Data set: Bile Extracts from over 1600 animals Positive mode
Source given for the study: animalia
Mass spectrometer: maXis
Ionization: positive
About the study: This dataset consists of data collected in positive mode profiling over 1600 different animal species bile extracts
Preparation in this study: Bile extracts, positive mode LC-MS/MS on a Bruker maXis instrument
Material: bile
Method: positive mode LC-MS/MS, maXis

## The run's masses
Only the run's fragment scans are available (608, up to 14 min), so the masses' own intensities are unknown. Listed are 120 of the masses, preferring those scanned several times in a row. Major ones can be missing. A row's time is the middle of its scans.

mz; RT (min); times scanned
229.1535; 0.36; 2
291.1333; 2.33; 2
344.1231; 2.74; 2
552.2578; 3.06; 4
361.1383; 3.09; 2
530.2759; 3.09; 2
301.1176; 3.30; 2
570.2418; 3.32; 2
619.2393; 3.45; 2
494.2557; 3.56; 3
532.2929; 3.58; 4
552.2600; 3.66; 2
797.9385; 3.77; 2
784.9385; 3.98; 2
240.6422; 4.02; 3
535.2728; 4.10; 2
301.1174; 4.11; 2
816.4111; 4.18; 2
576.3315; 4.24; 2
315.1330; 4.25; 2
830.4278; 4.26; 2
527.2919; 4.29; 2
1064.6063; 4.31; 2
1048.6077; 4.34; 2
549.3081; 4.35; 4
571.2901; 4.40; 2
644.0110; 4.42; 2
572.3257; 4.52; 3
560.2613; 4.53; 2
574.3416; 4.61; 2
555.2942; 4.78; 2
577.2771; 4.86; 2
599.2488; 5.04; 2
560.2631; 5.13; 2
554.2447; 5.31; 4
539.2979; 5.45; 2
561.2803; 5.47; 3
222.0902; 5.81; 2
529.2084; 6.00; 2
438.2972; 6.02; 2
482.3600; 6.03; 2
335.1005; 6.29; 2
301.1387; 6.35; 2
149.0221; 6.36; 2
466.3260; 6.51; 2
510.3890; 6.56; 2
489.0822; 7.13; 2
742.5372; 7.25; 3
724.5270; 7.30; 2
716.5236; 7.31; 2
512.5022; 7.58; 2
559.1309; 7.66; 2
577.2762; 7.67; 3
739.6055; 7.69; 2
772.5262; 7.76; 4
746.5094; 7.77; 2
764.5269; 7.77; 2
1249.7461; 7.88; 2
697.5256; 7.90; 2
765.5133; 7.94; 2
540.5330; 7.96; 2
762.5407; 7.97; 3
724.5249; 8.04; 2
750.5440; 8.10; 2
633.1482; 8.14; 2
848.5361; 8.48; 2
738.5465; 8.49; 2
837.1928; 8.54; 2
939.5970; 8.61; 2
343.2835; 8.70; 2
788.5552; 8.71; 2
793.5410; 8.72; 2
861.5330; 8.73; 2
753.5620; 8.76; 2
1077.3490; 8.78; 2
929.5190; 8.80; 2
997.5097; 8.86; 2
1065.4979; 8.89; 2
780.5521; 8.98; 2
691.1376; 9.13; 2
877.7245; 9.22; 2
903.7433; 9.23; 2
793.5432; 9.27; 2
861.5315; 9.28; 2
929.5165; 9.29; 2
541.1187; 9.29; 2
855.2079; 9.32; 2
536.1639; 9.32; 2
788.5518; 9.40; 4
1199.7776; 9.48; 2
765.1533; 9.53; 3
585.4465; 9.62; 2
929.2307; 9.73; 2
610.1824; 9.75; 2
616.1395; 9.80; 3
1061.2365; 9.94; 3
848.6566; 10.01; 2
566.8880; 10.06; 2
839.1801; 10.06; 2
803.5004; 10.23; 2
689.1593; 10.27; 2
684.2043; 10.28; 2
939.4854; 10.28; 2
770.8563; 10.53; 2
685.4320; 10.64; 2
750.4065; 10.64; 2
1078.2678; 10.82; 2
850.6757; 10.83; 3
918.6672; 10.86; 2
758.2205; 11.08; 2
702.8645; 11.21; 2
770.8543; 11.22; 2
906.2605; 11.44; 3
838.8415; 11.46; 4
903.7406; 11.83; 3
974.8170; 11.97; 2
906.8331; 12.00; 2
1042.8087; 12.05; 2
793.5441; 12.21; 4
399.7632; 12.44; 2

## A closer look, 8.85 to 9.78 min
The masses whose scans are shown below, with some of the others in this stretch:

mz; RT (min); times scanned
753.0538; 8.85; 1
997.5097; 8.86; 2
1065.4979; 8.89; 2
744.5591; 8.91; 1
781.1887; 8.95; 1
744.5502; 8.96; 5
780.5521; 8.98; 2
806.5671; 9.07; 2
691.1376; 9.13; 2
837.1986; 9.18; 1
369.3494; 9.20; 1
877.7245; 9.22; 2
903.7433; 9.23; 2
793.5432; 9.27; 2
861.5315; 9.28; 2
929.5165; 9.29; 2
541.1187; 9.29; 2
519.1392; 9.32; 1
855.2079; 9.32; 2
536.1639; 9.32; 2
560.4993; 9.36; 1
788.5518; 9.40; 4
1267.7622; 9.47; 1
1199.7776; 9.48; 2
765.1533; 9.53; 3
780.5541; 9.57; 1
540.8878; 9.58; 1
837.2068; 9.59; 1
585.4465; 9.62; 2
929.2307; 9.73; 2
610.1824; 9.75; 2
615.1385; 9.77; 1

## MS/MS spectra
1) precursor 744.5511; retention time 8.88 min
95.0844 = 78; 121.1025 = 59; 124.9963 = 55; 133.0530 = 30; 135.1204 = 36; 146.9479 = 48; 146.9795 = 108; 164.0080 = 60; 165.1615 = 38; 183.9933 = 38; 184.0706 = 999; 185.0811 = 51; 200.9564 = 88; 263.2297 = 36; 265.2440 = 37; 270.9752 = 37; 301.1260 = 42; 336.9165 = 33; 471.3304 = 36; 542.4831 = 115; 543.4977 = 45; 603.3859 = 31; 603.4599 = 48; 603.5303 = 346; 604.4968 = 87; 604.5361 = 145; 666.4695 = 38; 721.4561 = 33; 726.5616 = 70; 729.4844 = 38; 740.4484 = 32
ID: Composition C41H79NO8P+; not identified further.

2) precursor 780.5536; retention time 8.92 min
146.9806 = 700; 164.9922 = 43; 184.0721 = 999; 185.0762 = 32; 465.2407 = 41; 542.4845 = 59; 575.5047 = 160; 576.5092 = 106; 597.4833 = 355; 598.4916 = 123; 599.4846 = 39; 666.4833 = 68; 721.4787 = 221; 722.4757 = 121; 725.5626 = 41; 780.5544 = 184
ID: Tentative composition C42H80NNaO8P+. Confidence 0.62. Class: Glycerophospholipids.
Fragment ions:
m/z 146.9806 C2H5NaO4P+
m/z 164.9922 C2H7NaO5P+
m/z 575.5047 C40H65NO+•
m/z 721.4787 C39H71NaO8P+ loss of C3H9N
m/z 780.5544 C42H80NNaO8P+ (precursor)

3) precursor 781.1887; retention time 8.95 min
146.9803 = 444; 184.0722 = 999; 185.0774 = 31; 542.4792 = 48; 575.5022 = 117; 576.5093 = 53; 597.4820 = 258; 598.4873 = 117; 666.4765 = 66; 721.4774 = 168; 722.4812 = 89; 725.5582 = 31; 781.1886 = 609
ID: Likely siloxane background ion. A better scan would help confirm this. Confidence 0.93.

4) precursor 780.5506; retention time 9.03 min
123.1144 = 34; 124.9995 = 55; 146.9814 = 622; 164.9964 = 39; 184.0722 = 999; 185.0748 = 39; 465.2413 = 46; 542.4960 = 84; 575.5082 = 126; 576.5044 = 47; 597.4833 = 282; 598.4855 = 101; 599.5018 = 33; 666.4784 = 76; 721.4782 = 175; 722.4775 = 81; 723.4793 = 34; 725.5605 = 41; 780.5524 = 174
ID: Tentative composition C42H80NNaO8P+. Confidence 0.62. Class: Glycerophospholipids.
Fragment ions:
m/z 146.9814 C2H5NaO4P+
m/z 721.4782 C39H71NaO8P+ loss of C3H9N
m/z 780.5524 C42H80NNaO8P+ (precursor)

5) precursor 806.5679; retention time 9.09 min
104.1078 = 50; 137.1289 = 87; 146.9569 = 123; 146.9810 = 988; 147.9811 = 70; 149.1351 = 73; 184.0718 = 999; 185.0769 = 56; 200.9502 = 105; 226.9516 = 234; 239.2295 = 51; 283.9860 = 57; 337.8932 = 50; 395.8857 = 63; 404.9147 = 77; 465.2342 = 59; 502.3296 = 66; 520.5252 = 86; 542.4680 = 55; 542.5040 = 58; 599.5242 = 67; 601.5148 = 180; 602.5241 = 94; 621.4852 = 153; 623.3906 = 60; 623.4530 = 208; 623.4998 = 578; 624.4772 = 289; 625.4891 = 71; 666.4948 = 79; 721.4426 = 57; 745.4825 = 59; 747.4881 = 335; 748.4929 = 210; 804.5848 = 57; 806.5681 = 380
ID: Likely formula C46H80NO8P ([M+H]+, ion C46H81NO8P+). Confidence 0.81. Class: Glycerophospholipids.
Fragment ions:
m/z 184.0718 C5H15NO4P+
m/z 502.3296 C26H49NO6P+
m/z 542.4680 C32H65NO3P+
m/z 601.5148 C39H69O4+
m/z 747.4881 C43H72O8P+ loss of C3H9N
m/z 806.5681 C46H81NO8P+ (precursor)

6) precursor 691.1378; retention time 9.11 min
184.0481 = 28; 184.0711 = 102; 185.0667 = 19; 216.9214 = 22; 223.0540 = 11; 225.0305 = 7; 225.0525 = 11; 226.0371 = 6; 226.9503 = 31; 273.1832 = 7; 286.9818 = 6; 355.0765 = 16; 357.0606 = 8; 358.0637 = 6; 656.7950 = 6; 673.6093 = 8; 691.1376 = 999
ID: Likely inorganic or metal-containing ion. A better scan would help confirm this. Confidence 0.78.

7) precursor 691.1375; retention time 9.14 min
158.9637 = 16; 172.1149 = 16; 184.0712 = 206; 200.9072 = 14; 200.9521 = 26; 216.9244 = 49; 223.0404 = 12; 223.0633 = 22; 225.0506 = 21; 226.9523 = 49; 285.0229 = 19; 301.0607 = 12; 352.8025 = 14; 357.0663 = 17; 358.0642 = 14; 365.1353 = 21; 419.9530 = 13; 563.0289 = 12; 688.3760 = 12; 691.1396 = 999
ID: Likely inorganic or metal-containing ion. Confidence 0.80.

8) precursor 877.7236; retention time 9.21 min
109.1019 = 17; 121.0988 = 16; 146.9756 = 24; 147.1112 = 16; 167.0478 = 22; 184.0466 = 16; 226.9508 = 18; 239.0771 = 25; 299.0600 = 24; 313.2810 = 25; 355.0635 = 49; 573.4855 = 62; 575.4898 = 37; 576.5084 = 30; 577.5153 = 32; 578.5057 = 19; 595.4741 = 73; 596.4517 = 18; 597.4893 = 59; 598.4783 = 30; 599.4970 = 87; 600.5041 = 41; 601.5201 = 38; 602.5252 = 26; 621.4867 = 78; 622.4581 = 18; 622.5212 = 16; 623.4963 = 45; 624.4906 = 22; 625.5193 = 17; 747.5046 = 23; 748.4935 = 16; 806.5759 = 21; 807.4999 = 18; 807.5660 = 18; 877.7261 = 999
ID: Tentative composition C57H97O6+.

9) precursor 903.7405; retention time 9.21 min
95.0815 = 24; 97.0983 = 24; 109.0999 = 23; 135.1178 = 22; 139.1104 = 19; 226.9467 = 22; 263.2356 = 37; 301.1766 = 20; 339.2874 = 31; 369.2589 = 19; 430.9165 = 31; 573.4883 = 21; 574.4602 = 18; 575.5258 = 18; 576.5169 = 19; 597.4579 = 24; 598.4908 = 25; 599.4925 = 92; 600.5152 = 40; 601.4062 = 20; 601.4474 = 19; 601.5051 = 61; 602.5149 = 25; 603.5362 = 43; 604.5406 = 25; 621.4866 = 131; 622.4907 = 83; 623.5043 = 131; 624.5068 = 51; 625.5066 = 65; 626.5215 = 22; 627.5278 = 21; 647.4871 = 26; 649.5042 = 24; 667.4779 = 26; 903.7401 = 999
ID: Tentative composition C57H100NaO6+. This ion alone may not settle the call.

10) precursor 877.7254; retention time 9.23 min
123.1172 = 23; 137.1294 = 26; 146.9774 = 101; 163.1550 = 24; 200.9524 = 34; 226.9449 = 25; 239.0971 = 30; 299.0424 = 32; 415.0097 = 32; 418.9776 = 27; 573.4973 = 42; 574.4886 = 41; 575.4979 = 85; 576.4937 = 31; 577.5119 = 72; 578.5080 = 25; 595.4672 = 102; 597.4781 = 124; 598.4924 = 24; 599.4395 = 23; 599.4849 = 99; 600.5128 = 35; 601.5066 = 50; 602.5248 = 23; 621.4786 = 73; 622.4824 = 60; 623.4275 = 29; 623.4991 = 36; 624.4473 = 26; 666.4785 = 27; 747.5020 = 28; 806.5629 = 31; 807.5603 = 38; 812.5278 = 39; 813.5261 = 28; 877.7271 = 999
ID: Tentative composition C55H98NaO6+. This ion alone may not settle the call.

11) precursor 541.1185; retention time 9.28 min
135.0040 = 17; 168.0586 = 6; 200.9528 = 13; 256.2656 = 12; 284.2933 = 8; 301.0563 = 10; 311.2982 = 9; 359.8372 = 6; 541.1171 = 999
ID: Likely siloxane background ion. A better scan would help confirm this. Confidence 0.91.

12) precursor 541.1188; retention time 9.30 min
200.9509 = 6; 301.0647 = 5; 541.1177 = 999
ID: Likely siloxane background ion. A better scan would help confirm this. Confidence 0.91.

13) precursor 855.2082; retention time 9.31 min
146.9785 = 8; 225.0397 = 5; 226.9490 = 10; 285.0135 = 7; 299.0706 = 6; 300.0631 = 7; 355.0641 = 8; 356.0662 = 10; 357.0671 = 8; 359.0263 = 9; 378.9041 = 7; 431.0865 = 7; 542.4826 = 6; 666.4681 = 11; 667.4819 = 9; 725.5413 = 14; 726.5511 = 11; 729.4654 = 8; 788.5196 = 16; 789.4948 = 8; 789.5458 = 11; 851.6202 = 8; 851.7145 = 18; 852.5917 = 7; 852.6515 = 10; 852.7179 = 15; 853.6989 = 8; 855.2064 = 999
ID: Tentative composition C42H40NaO18+.

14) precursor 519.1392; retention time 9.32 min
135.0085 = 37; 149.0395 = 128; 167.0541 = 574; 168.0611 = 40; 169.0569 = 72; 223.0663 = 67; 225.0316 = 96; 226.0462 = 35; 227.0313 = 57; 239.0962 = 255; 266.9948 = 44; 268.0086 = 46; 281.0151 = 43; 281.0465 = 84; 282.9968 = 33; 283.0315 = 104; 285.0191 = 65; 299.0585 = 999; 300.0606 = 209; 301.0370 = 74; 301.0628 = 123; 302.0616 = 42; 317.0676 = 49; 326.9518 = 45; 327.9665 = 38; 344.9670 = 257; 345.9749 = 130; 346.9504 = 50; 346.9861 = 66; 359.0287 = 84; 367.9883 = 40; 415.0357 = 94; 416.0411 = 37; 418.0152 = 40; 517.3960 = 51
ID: Likely siloxane background ion. Confidence 0.95.

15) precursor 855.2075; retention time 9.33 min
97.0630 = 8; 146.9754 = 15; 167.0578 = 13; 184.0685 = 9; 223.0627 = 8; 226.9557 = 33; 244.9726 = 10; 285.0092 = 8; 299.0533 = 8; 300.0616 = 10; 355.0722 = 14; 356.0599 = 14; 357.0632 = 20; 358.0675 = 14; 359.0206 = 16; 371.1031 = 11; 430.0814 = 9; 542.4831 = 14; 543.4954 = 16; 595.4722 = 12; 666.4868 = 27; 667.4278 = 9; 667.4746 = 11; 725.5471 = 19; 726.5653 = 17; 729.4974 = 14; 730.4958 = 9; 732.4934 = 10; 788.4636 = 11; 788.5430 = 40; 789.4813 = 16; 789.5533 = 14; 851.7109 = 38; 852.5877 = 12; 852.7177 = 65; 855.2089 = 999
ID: Tentative composition C42H40NaO18+. A better scan would help confirm this.

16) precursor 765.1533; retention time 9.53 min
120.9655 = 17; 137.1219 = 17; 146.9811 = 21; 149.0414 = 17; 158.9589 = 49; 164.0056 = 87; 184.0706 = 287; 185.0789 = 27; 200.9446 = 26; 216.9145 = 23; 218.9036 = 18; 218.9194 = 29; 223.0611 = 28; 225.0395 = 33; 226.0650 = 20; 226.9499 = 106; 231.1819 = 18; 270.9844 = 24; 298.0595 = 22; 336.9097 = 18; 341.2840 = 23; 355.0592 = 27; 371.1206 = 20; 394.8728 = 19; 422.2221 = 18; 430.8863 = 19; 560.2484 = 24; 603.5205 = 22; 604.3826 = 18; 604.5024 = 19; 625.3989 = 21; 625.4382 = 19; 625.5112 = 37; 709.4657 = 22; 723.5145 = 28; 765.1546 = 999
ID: Likely siloxane background ion. A better scan would help confirm this. Confidence 0.93.

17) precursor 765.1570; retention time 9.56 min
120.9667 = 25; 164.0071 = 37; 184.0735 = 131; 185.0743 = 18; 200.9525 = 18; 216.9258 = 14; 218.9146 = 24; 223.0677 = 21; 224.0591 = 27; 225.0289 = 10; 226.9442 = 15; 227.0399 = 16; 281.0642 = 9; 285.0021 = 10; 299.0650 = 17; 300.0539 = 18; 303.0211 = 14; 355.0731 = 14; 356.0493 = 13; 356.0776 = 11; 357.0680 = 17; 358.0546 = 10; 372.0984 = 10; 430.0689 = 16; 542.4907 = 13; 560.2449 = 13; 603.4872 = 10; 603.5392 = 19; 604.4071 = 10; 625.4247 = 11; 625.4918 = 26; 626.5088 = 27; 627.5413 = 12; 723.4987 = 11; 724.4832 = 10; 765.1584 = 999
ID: Likely siloxane background ion. A better scan would help confirm this. Confidence 0.93.

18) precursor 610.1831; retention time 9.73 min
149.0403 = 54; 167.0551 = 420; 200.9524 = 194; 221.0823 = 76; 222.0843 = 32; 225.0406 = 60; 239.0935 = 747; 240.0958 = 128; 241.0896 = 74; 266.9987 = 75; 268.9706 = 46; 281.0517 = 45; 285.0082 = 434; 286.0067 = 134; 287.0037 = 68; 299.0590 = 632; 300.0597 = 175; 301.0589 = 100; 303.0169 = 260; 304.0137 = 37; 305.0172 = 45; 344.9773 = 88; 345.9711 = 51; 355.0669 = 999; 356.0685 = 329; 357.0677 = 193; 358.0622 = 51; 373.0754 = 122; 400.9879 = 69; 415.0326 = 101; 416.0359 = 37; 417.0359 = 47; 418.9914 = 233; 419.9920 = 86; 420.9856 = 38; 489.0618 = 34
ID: Likely siloxane background ion. A better scan would help confirm this. Confidence 0.93.

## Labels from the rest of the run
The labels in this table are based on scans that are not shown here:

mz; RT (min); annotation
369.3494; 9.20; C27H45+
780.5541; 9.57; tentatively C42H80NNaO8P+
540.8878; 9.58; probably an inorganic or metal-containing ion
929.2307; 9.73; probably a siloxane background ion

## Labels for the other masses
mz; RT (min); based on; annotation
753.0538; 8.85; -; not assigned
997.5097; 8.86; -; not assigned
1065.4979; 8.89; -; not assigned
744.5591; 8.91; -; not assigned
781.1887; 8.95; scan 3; probably a siloxane background ion
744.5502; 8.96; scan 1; probably C41H79NO8P+
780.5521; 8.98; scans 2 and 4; tentatively C42H80NNaO8P+
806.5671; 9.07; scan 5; probably C46H80NO8P [M+H]+
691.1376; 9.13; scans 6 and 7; probably an inorganic or metal-containing ion
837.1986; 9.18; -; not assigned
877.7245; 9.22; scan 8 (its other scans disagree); tentatively C57H97O6+
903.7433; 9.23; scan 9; tentatively C57H100NaO6+
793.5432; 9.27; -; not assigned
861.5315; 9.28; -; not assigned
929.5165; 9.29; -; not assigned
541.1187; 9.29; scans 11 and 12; probably a siloxane background ion
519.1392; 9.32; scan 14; probably a siloxane background ion
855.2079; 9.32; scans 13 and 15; tentatively C42H40NaO18+
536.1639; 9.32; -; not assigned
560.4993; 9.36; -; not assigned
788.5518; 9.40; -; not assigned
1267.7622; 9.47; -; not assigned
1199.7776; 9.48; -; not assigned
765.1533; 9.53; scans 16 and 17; probably a siloxane background ion
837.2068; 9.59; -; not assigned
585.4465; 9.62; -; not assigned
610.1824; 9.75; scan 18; probably a siloxane background ion
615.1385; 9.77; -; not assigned